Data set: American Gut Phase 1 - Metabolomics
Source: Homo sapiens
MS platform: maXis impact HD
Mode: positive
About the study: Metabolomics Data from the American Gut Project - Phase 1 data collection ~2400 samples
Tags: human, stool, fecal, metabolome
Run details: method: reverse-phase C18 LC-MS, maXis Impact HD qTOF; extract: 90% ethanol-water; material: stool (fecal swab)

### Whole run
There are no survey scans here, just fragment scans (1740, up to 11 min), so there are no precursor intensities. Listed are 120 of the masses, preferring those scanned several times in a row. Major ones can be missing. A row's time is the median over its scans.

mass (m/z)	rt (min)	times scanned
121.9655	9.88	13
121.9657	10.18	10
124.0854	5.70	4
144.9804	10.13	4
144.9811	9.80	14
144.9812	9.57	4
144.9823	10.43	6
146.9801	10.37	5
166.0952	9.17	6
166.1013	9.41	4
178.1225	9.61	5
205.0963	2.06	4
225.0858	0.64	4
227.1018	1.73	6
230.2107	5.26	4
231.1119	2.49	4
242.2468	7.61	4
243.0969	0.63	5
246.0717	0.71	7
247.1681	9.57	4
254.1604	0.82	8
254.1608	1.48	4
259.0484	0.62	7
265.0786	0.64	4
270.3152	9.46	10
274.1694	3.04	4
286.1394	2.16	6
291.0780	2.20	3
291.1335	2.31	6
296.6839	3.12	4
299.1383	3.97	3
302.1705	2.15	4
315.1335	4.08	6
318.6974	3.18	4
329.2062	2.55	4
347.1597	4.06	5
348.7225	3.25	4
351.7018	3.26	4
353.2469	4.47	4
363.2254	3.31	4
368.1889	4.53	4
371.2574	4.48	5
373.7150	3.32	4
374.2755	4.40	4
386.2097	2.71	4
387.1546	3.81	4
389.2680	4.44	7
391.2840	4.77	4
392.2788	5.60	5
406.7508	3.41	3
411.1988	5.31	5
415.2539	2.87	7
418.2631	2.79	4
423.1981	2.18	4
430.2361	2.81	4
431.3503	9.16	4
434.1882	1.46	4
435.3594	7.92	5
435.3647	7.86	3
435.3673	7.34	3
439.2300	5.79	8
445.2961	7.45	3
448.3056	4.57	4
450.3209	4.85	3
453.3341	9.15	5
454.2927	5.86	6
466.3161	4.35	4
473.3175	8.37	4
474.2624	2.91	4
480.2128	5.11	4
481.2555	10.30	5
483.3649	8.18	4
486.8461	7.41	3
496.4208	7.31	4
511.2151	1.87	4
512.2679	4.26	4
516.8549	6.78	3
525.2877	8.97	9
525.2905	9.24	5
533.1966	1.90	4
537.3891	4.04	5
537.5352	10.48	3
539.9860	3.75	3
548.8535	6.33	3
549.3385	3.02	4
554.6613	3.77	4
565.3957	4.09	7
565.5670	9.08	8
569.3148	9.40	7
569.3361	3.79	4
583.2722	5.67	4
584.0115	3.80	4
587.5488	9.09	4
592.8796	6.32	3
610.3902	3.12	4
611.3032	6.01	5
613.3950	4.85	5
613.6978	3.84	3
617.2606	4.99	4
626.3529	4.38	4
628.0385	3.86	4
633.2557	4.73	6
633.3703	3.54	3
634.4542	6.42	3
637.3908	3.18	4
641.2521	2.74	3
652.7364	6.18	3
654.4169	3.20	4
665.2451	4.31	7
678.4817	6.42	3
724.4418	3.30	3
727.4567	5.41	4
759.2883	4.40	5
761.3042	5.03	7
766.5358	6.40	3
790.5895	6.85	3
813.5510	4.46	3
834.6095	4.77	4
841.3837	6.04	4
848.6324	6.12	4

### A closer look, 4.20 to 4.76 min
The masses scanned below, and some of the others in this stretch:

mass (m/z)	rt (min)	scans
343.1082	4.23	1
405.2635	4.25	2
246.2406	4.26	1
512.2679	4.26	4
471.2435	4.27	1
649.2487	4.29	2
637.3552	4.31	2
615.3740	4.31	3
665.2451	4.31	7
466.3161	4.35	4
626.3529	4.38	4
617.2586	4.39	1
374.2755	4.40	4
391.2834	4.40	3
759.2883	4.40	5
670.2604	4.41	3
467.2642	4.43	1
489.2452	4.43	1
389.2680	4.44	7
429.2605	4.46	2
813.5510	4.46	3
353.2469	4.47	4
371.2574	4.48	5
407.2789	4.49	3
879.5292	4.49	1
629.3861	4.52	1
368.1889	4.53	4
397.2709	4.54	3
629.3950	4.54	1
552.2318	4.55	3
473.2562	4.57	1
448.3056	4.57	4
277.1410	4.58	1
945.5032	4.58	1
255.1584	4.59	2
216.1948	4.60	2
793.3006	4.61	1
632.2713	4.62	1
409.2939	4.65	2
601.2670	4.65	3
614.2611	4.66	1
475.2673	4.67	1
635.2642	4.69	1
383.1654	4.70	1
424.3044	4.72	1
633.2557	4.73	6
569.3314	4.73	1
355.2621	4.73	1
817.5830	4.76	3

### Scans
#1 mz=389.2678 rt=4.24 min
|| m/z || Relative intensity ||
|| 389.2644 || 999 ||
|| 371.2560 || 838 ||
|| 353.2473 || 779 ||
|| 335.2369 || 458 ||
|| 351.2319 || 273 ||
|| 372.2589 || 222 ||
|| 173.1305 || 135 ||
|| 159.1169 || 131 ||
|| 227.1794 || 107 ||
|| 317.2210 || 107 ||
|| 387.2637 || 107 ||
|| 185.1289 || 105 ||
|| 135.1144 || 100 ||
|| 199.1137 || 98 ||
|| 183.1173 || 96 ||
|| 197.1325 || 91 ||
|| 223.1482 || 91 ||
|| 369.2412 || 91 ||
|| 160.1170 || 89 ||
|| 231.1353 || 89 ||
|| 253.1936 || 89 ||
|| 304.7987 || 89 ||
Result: Ion formula C24H37O4+; adduct and structure open. Likely class: Steroids and steroid derivatives.
Candidates for C24H36O4 [M+H]+, with the chance of each: 3,12-Diketocholanic acid, CC(CCC(=O)O)C1CCC2C3CCC4CC(=O)CCC4(C)C3CC(=O)C12C (0.24); 7alpha-hydroxy-3-oxochol-4-en-24-oate, CC(CCC(=O)O)C1CCC2C3C(O)CC4=CC(=O)CCC4(C)C3CCC12C (0.06); 3beta-Hydroxy-11-oxo-5beta-chol-8-en-24-oic Acid, CC(CCC(=O)O)C1CCC2C3=C(C(=O)CC21C)C1(C)CCC(O)CC1CC3 (0.05); 3,7-Diketocholanic acid, CC(CCC(=O)O)C1CCC2C3C(=O)CC4CC(=O)CCC4(C)C3CCC12C (0.03); 3beta-Hydroxy-7-oxochol-5-en-24-oic Acid, CC(CCC(=O)O)C1CCC2C3C(=O)C=C4CC(O)CCC4(C)C3CCC12C (0.03); other (0.59)
Annotated peaks: 159.1169 C12H15+; 197.1325 C15H17+; 227.1794 C17H23+; 253.1936 C19H25+; 335.2369 C24H31O+ (3 H2O lost); 353.2473 C24H33O2+ (2 H2O lost); 371.2560 C24H35O3+ (H2O lost); 389.2644 C24H37O4+ (precursor)

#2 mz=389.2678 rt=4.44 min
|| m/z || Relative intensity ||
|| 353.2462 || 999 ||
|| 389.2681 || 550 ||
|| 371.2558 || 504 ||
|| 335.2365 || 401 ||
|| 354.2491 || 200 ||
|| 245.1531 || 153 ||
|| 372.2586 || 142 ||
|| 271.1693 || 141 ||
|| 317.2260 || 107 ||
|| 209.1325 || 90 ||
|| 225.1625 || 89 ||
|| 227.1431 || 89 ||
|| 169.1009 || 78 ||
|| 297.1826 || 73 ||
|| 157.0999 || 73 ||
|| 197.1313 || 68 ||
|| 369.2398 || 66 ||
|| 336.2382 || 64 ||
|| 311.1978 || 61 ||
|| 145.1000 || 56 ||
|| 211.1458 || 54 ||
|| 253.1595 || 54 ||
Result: Ion formula C24H37O4+; adduct and structure open.
Annotated peaks: 145.1000 C11H13+; 157.0999 C12H13+; 169.1009 C13H13+; 197.1313 C15H17+; 209.1325 C16H17+; 225.1625 C17H21+; 227.1431 C16H19O+; 245.1531 C16H21O2+; 271.1693 C18H23O2+; 311.1978 C21H27O2+; 317.2260 C24H29+; 335.2365 C24H31O+ (3 H2O lost); 353.2462 C24H33O2+ (2 H2O lost); 371.2558 C24H35O3+ (H2O lost); 389.2681 C24H37O4+ (precursor)

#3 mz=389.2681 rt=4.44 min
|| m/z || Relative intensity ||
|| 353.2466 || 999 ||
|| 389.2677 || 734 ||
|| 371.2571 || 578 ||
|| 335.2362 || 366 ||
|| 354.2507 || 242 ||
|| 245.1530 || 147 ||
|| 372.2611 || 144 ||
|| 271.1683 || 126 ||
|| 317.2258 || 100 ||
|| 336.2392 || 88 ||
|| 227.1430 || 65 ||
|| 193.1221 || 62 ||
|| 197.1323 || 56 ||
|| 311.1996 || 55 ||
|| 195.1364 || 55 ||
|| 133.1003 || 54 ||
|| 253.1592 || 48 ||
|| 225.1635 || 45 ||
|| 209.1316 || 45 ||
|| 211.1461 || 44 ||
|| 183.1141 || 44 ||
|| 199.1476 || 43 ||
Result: Ion formula C24H37O4+; adduct and structure open.
Annotated peaks: 133.1003 C10H13+; 193.1221 C12H17O2+; 195.1364 C12H19O2+; 197.1323 C15H17+; 199.1476 C15H19+; 209.1316 C16H17+; 211.1461 C16H19+; 225.1635 C17H21+; 227.1430 C16H19O+; 245.1530 C16H21O2+; 271.1683 C18H23O2+; 311.1996 C21H27O2+; 317.2258 C24H29+; 335.2362 C24H31O+ (3 H2O lost); 353.2466 C24H33O2+ (2 H2O lost); 371.2571 C24H35O3+ (H2O lost); 389.2677 C24H37O4+ (precursor)

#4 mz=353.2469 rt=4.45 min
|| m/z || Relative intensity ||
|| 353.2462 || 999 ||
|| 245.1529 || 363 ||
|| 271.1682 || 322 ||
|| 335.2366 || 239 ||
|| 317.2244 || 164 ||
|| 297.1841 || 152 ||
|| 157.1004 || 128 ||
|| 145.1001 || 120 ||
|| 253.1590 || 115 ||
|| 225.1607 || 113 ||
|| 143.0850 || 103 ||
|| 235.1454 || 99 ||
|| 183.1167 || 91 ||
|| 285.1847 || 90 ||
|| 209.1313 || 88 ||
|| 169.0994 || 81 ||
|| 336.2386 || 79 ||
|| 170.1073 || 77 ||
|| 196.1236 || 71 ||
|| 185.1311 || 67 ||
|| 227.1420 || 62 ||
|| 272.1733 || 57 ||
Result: Ion formula C24H33O2+; adduct and structure open. Likely class: Steroids and steroid derivatives. May be an in-source fragment.
Annotated peaks: 143.0850 C11H11+; 145.1001 C11H13+; 157.1004 C12H13+; 169.0994 C13H13+; 170.1073 C13H14+•; 183.1167 C14H15+; 185.1311 C14H17+; 196.1236 C15H16+•; 209.1313 C16H17+; 227.1420 C16H19O+; 245.1529 C16H21O2+; 253.1590 C18H21O+; 271.1682 C18H23O2+ (C6H10 lost); 285.1847 C19H25O2+ (C5H8 lost); 297.1841 C20H25O2+ (C4H8 lost); 317.2244 C24H29+ (2 H2O lost); 335.2366 C24H31O+ (H2O lost); 353.2462 C24H33O2+ (precursor)

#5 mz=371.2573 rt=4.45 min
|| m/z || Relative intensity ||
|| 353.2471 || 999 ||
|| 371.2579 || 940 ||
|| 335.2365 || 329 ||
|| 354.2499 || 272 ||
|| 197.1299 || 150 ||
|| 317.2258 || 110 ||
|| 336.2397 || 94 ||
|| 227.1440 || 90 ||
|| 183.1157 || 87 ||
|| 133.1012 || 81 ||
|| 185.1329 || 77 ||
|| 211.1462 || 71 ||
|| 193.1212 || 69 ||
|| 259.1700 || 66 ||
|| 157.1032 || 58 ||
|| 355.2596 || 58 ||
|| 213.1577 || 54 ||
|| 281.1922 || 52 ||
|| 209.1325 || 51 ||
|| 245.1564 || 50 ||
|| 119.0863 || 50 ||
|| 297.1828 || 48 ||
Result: Ion formula C24H35O3+; adduct and structure open. May be an in-source fragment.
Annotated peaks: 133.1012 C10H13+; 183.1157 C14H15+; 193.1212 C12H17O2+; 209.1325 C16H17+; 211.1462 C16H19+; 297.1828 C20H25O2+ (C4H10O lost); 317.2258 C24H29+ (3 H2O lost); 335.2365 C24H31O+ (2 H2O lost); 353.2471 C24H33O2+ (H2O lost); 371.2579 C24H35O3+ (precursor)

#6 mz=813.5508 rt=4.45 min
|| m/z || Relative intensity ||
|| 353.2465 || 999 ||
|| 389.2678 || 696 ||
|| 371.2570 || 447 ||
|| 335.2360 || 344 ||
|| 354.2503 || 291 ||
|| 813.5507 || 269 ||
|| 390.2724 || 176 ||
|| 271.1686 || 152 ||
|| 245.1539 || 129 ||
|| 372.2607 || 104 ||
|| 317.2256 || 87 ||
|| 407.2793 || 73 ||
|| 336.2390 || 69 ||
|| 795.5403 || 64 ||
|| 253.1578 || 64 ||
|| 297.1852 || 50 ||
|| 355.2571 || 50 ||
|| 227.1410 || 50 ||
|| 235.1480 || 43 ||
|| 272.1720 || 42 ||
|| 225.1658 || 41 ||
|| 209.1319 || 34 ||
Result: Ion formula C48H77O10+; adduct and structure open.
Annotated peaks: 227.1410 C16H19O+; 235.1480 C18H19+; 253.1578 C18H21O+; 271.1686 C18H23O2+; 297.1852 C20H25O2+; 317.2256 C24H29+; 335.2360 C24H31O+; 353.2465 C24H33O2+; 371.2570 C24H35O3+; 389.2678 C24H37O4+; 407.2793 C24H39O5+; 795.5403 C48H75O9+ (H2O lost); 813.5507 C48H77O10+ (precursor)

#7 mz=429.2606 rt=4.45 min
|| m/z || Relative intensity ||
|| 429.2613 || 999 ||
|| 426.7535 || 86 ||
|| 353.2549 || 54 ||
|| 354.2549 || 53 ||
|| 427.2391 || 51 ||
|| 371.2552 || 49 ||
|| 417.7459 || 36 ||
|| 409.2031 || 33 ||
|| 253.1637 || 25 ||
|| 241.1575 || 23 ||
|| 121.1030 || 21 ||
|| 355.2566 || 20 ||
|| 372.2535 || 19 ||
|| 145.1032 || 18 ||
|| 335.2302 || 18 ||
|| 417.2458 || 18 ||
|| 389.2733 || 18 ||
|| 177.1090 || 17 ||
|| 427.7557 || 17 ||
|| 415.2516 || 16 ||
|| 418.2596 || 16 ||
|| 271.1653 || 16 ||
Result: Best ion formula, uncertain: C24H38NaO5+. This scan alone may not settle the call.

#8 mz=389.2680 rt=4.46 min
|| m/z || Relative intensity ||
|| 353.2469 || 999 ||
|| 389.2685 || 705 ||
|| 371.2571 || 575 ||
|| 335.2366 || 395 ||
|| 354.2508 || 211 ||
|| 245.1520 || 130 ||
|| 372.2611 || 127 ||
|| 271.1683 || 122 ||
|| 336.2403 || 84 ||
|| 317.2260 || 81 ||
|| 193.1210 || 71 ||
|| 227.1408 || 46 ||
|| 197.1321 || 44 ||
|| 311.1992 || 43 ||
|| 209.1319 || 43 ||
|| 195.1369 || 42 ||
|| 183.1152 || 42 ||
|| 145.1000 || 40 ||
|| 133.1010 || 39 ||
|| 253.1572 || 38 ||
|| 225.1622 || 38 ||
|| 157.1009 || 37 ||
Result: Ion formula C24H37O4+; adduct and structure open.
Annotated peaks: 183.1152 C14H15+; 193.1210 C12H17O2+; 195.1369 C12H19O2+; 197.1321 C15H17+; 209.1319 C16H17+; 227.1408 C16H19O+; 245.1520 C16H21O2+; 271.1683 C18H23O2+; 311.1992 C21H27O2+; 317.2260 C24H29+; 335.2366 C24H31O+ (3 H2O lost); 353.2469 C24H33O2+ (2 H2O lost); 371.2571 C24H35O3+ (H2O lost); 389.2685 C24H37O4+ (precursor)

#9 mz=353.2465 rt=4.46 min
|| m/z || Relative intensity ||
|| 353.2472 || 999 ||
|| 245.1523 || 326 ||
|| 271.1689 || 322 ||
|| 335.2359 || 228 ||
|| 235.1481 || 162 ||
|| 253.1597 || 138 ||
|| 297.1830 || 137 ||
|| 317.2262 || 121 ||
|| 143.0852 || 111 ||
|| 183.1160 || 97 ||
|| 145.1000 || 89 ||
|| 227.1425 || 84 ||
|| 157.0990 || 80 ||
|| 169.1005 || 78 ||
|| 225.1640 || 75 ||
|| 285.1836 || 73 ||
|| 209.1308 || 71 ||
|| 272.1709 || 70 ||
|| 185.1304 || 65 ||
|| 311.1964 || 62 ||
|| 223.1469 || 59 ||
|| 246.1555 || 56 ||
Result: Ion formula C24H33O2+; adduct and structure open. May be an in-source fragment.
Annotated peaks: 143.0852 C11H11+; 145.1000 C11H13+; 169.1005 C13H13+; 183.1160 C14H15+; 209.1308 C16H17+; 223.1469 C17H19+; 225.1640 C17H21+; 227.1425 C16H19O+; 235.1481 C18H19+; 245.1523 C16H21O2+; 271.1689 C18H23O2+ (C6H10 lost); 285.1836 C19H25O2+ (C5H8 lost); 297.1830 C20H25O2+ (C4H8 lost); 317.2262 C24H29+ (2 H2O lost); 335.2359 C24H31O+ (H2O lost); 353.2472 C24H33O2+ (precursor)

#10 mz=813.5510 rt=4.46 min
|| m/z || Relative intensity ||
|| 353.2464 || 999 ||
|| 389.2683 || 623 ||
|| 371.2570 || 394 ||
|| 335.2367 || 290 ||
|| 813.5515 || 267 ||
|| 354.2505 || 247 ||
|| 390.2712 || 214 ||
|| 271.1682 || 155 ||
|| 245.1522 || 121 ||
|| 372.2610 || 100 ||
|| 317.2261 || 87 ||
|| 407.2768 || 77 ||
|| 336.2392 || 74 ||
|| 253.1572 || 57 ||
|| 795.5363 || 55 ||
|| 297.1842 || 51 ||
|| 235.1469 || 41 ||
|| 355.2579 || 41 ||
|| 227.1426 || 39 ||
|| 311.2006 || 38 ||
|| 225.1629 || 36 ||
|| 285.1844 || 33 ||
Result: Ion formula C48H77O10+; adduct and structure open.
Annotated peaks: 235.1469 C18H19+; 245.1522 C16H21O2+; 253.1572 C18H21O+; 271.1682 C18H23O2+; 297.1842 C20H25O2+; 317.2261 C24H29+; 335.2367 C24H31O+; 353.2464 C24H33O2+; 371.2570 C24H35O3+; 389.2683 C24H37O4+; 407.2768 C24H39O5+; 795.5363 C48H75O9+ (H2O lost); 813.5515 C48H77O10+ (precursor)

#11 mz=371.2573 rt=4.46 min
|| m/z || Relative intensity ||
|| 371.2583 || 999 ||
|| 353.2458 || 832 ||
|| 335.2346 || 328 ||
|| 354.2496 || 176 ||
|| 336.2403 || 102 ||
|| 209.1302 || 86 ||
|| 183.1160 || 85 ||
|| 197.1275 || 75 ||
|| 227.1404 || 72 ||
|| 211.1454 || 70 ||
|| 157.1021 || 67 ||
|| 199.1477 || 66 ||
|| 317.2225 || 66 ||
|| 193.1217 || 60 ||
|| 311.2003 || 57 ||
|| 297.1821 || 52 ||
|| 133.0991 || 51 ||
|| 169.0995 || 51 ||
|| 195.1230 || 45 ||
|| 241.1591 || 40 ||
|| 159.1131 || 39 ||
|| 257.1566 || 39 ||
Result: Ion formula C24H35O3+; adduct and structure open. This scan alone may not settle the call.
Annotated peaks: 169.0995 C13H13+; 183.1160 C14H15+; 193.1217 C12H17O2+; 199.1477 C15H19+; 297.1821 C20H25O2+ (C4H10O lost); 311.2003 C21H27O2+ (C3H8O lost); 335.2346 C24H31O+ (2 H2O lost); 353.2458 C24H33O2+ (H2O lost); 371.2583 C24H35O3+ (precursor)

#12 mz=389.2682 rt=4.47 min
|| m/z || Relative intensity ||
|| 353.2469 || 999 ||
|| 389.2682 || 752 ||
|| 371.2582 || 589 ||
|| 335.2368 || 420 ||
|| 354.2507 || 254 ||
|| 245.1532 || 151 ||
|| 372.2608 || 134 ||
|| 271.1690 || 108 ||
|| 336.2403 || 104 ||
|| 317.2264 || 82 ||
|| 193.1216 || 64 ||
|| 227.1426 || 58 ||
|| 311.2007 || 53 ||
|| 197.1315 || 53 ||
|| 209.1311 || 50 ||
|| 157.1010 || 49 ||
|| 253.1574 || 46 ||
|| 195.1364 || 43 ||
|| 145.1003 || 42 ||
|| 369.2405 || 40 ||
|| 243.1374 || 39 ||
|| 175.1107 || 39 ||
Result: Ion formula C24H37O4+; adduct and structure open. Likely class: Steroids and steroid derivatives.
Annotated peaks: 145.1003 C11H13+; 157.1010 C12H13+; 193.1216 C12H17O2+; 195.1364 C12H19O2+; 197.1315 C15H17+; 209.1311 C16H17+; 227.1426 C16H19O+; 245.1532 C16H21O2+; 271.1690 C18H23O2+; 311.2007 C21H27O2+; 317.2264 C24H29+; 335.2368 C24H31O+ (3 H2O lost); 353.2469 C24H33O2+ (2 H2O lost); 371.2582 C24H35O3+ (H2O lost); 389.2682 C24H37O4+ (precursor)

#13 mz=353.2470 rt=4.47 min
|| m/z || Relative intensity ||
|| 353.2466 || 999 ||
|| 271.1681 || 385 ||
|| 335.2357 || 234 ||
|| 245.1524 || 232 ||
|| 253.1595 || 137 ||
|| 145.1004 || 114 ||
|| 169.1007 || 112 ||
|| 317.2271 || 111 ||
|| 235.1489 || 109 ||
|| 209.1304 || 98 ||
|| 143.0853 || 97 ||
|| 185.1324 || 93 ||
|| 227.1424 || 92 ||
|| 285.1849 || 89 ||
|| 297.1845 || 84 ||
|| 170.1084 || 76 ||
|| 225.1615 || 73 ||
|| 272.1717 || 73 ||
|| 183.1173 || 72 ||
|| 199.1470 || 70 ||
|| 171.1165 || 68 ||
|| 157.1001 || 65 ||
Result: Ion formula C24H33O2+; adduct and structure open. Likely class: Steroids and steroid derivatives. May be an in-source fragment.
Annotated peaks: 143.0853 C11H11+; 145.1004 C11H13+; 157.1001 C12H13+; 169.1007 C13H13+; 170.1084 C13H14+•; 171.1165 C13H15+; 185.1324 C14H17+; 199.1470 C15H19+; 209.1304 C16H17+; 225.1615 C17H21+; 227.1424 C16H19O+; 245.1524 C16H21O2+; 271.1681 C18H23O2+ (C6H10 lost); 285.1849 C19H25O2+ (C5H8 lost); 297.1845 C20H25O2+ (C4H8 lost); 335.2357 C24H31O+ (H2O lost); 353.2466 C24H33O2+ (precursor)

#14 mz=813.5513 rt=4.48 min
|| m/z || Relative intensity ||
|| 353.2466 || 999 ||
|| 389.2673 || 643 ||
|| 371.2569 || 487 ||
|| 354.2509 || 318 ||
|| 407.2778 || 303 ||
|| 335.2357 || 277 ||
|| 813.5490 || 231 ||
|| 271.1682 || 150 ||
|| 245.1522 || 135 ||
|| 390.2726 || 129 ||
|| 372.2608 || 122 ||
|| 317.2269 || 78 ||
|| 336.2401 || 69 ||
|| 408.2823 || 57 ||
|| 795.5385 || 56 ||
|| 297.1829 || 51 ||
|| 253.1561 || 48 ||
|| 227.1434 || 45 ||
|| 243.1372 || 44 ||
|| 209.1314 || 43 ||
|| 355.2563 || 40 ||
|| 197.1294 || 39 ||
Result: Ion formula C48H77O10+; adduct and structure open.
Annotated peaks: 209.1314 C16H17+; 243.1372 C16H19O2+; 245.1522 C16H21O2+; 253.1561 C18H21O+; 271.1682 C18H23O2+; 297.1829 C20H25O2+; 335.2357 C24H31O+; 353.2466 C24H33O2+; 371.2569 C24H35O3+; 389.2673 C24H37O4+; 407.2778 C24H39O5+; 795.5385 C48H75O9+ (H2O lost); 813.5490 C48H77O10+ (precursor)

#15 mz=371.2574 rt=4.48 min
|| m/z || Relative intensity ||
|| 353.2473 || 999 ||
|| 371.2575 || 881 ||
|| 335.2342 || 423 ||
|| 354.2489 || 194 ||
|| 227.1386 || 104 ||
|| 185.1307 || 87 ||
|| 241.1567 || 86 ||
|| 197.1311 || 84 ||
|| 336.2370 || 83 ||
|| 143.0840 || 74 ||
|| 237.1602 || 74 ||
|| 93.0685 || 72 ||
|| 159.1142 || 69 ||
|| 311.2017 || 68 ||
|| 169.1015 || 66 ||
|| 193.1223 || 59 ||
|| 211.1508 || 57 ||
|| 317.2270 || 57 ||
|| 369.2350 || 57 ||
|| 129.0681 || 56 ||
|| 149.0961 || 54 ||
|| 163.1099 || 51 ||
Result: Ion formula C24H35O3+; adduct and structure open.
Annotated peaks: 93.0685 C7H9+; 143.0840 C11H11+; 149.0961 C10H13O+; 185.1307 C14H17+; 193.1223 C12H17O2+; 197.1311 C15H17+; 241.1567 C17H21O+; 335.2342 C24H31O+ (2 H2O lost); 353.2473 C24H33O2+ (H2O lost); 371.2575 C24H35O3+ (precursor)

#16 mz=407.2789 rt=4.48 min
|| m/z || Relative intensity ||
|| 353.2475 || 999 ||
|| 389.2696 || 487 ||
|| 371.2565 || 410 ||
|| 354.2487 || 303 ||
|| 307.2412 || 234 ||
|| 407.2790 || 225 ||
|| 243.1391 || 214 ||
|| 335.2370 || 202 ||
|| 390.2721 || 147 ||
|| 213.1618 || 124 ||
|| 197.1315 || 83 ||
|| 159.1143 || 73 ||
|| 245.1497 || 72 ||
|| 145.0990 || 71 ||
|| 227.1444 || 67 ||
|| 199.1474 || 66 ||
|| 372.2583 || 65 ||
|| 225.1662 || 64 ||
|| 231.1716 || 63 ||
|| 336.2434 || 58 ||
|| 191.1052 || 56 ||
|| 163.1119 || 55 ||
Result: [M+H]+ of C24H38O5; best candidate, uncertain: 3-alpha-7-beta-12-keto, CC(CCC(=O)O)C1CCC2C3C(O)CC4CC(O)CCC4(C)C3CC(=O)C12C.
Candidates for C24H38O5 [M+H]+, with the chance of each: 3-alpha-7-beta-12-keto, CC(CCC(=O)O)C1CCC2C3C(O)CC4CC(O)CCC4(C)C3CC(=O)C12C (0.57); 3alpha,12beta-Dihydroxy-11-oxo-5beta-cholan-24-oic Acid, CC(CCC(=O)O)C1CCC2C3CCC4CC(O)CCC4(C)C3C(=O)C(O)C12C (0.05); CC(CCC(=O)O)C1CC(=O)C2C3CCC4CC(O)CCC4(C)C3CC(O)C12C (0.04); other (0.34)
Annotated peaks: 163.1119 C11H15O+; 191.1052 C12H15O2+; 197.1315 C15H17+; 199.1474 C15H19+; 213.1618 C16H21+; 307.2412 C23H31+; 335.2370 C24H31O+; 353.2475 C24H33O2+ (3 H2O lost); 371.2565 C24H35O3+ (2 H2O lost); 407.2790 C24H39O5+ (precursor)

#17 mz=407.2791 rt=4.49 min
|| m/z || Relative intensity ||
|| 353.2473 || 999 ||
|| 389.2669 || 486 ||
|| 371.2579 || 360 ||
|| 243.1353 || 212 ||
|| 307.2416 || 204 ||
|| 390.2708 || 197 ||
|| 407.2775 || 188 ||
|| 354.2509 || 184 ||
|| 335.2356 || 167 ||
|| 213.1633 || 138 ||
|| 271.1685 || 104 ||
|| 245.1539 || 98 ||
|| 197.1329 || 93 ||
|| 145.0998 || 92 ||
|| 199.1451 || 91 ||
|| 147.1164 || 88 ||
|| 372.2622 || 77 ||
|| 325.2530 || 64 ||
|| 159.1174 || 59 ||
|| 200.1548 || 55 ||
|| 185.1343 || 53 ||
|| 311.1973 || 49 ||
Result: Tentative: 3-alpha-7-beta-12-keto (C24H38O5, [M+H]+), CC(CCC(=O)O)C1CCC2C3C(O)CC4CC(O)CCC4(C)C3CC(=O)C12C, or a close isomer.
Annotated peaks: 145.0998 C11H13+; 147.1164 C11H15+; 213.1633 C16H21+; 245.1539 C16H21O2+; 307.2416 C23H31+; 353.2473 C24H33O2+ (3 H2O lost); 371.2579 C24H35O3+ (2 H2O lost); 407.2775 C24H39O5+ (precursor)

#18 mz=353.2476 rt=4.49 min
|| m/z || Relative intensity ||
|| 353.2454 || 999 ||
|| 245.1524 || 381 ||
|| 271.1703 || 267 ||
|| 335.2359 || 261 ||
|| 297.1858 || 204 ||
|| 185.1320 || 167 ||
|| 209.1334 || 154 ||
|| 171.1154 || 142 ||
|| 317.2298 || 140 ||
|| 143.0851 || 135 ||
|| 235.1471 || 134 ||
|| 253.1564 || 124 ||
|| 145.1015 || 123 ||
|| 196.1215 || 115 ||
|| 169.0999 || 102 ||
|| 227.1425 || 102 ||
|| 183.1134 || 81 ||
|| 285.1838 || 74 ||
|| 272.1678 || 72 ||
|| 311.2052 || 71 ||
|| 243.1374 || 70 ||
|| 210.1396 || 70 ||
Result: Ion formula C24H33O2+; adduct and structure open. May be an in-source fragment.
Annotated peaks: 143.0851 C11H11+; 169.0999 C13H13+; 171.1154 C13H15+; 185.1320 C14H17+; 227.1425 C16H19O+; 235.1471 C18H19+; 243.1374 C16H19O2+; 245.1524 C16H21O2+; 253.1564 C18H21O+; 285.1838 C19H25O2+ (C5H8 lost); 335.2359 C24H31O+ (H2O lost); 353.2454 C24H33O2+ (precursor)

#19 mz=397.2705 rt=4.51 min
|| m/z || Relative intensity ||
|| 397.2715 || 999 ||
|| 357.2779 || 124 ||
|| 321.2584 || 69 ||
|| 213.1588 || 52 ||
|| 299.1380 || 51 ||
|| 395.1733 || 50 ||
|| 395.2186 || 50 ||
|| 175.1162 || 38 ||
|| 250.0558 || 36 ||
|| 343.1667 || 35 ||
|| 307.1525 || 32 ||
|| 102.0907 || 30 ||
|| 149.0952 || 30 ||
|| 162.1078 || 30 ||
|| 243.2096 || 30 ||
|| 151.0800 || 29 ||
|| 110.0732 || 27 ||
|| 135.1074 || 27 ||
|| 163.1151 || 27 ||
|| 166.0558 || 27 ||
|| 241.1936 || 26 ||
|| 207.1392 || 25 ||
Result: Best ion formula, uncertain: C26H37O3+. This scan alone may not settle the call.

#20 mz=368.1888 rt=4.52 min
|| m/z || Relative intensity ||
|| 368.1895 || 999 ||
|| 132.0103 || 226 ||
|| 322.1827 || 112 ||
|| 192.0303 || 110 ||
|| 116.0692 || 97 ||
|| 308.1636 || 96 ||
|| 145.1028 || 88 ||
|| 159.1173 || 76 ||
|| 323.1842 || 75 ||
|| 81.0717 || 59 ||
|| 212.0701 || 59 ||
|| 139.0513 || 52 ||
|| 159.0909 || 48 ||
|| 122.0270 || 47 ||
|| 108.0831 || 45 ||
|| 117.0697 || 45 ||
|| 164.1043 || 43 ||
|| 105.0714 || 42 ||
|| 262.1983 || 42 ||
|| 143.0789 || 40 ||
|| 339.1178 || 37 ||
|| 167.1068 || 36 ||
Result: Best ion formula, uncertain: C19H30NO4S+. This scan alone may not settle the call.

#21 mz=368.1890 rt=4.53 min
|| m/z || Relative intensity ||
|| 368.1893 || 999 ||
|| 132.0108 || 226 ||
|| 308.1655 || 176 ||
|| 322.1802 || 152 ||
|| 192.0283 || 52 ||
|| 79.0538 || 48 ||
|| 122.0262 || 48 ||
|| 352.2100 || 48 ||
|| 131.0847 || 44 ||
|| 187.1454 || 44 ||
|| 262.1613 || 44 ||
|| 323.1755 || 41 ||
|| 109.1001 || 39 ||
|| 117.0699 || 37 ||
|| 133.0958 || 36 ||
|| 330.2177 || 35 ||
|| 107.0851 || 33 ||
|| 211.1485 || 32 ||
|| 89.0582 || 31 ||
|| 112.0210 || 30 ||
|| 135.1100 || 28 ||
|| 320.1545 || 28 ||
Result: Best ion formula, uncertain: C19H30NO4S+.
Annotated peaks: 79.0538 C6H7+; 107.0851 C8H11+; 109.1001 C8H13+; 112.0210 C5H6NS+; 117.0699 C9H9+; 122.0262 C3H8NO2S+; 131.0847 C10H11+; 132.0108 C4H6NO2S+; 192.0283 C9H6NO4+; 262.1613 C16H24NS+; 308.1655 C17H26NO2S+ (C2H4O2 lost); 322.1802 C18H28NO2S+ (CH2O2 lost); 368.1893 C19H30NO4S+ (precursor)

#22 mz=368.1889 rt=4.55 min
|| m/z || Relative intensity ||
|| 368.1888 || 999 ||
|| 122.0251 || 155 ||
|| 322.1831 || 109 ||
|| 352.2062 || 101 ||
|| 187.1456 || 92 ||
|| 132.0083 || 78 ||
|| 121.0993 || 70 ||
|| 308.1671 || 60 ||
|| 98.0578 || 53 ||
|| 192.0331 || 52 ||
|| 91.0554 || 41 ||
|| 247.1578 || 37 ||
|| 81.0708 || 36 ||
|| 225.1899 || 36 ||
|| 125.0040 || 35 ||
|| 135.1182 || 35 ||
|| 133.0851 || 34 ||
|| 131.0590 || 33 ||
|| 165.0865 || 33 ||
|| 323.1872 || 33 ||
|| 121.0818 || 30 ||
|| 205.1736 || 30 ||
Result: Best ion formula, uncertain: C19H30NO4S+. This scan alone may not settle the call.

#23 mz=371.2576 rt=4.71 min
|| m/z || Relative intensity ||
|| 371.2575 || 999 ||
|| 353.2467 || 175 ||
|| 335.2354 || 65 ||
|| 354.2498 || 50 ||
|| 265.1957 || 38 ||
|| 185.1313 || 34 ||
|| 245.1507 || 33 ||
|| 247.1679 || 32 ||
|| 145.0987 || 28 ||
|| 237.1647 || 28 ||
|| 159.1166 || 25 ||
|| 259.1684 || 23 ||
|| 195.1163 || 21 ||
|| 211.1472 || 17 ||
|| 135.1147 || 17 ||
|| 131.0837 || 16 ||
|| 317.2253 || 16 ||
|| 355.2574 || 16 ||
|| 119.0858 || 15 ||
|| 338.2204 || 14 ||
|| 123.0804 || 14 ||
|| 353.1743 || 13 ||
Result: This mass peaks at the same time as that of scan 16, and the two masses fit one molecule, C24H38O5, as [M+H]+ there and [M+H-2H2O]+ here. The ion is then C24H35O3+.
Annotated peaks: 119.0858 C9H11+; 123.0804 C8H11O+; 159.1166 C12H15+; 185.1313 C14H17+; 195.1163 C15H15+; 211.1472 C16H19+; 247.1679 C16H23O2+; 259.1684 C17H23O2+; 317.2253 C24H29+ (3 H2O lost); 335.2354 C24H31O+ (2 H2O lost); 353.2467 C24H33O2+ (H2O lost); 371.2575 C24H35O3+ (precursor)

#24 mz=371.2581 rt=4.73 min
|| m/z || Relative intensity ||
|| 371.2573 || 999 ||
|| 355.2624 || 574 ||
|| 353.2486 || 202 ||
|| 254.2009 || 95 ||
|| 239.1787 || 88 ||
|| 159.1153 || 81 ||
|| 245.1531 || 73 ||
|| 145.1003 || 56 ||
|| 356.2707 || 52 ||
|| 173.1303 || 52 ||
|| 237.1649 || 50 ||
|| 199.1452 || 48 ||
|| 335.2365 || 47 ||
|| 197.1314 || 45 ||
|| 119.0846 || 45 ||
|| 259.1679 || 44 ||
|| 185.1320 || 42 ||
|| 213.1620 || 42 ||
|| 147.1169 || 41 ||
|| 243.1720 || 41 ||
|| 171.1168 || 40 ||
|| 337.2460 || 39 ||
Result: This mass peaks at the same time as that of scan 16, and together they fit one molecule, C24H38O5, as [M+H]+ there and [M+H-2H2O]+ here. So this ion is probably C24H35O3+.

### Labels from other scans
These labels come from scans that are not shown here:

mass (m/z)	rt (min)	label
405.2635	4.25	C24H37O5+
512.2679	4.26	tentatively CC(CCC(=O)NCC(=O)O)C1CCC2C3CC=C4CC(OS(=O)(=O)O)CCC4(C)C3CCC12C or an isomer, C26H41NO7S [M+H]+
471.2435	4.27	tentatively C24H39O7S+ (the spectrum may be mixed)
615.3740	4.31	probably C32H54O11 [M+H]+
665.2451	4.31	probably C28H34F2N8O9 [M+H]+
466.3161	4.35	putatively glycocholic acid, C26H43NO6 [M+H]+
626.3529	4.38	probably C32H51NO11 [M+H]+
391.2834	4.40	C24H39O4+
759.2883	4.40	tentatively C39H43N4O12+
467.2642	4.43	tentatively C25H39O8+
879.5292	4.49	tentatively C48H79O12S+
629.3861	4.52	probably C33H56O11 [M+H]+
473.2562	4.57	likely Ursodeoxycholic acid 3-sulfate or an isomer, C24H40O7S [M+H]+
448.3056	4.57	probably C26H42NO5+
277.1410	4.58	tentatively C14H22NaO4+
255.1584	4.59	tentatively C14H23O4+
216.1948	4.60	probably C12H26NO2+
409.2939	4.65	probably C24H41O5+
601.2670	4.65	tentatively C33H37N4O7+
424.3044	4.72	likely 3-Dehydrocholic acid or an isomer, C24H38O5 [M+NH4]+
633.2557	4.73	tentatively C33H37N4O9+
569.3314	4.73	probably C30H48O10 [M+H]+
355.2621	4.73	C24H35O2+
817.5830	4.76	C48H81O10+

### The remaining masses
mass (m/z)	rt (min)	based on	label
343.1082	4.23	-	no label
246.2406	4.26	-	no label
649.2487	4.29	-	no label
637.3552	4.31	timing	probably [M+Na]+ of the molecule that gives 615.3740 (C32H54O11)
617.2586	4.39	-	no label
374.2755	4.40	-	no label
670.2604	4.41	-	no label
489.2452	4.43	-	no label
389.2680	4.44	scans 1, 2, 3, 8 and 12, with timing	probably [M+H-H2O]+ of the molecule that gives 407.2789 (tentatively 3-alpha-7-beta-12-keto)
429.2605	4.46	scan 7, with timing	probably [M+Na]+ of the molecule that gives 407.2789 (tentatively 3-alpha-7-beta-12-keto)
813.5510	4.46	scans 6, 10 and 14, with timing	probably [2M+H]+ of the molecule that gives 407.2789 (tentatively 3-alpha-7-beta-12-keto)
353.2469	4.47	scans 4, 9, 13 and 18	C24H33O2+
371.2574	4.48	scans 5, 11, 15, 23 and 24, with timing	probably [M+H-2H2O]+ of the molecule that gives 407.2789 (tentatively 3-alpha-7-beta-12-keto)
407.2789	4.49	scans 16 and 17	tentatively 3-alpha-7-beta-12-keto, C24H38O5 [M+H]+
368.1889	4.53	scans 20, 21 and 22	tentatively C19H30NO4S+
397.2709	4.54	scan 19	tentatively C26H37O3+
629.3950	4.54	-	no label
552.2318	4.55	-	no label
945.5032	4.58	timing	probably [2M+H]+ of the molecule that gives 473.2562 (likely Ursodeoxycholic acid 3-sulfate or an isomer)
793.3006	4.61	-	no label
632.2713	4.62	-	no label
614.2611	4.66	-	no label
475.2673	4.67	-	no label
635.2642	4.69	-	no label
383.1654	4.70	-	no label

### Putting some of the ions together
- At 4.31 min, 2 masses probably come from one molecule, C32H54O11: 615.3740 [M+H]+ and 637.3552 [M+Na]+.
- At 4.49 min, 5 masses probably come from one molecule, tentatively 3-alpha-7-beta-12-keto (C24H38O5): 407.2789 [M+H]+, 429.2605 [M+Na]+, 389.2680 [M+H-H2O]+, 371.2574 [M+H-2H2O]+ and 813.5510 [2M+H]+.
- At 4.57 min, 2 masses probably come from one molecule, likely Ursodeoxycholic acid 3-sulfate or an isomer (C24H40O7S): 473.2562 [M+H]+ and 945.5032 [2M+H]+.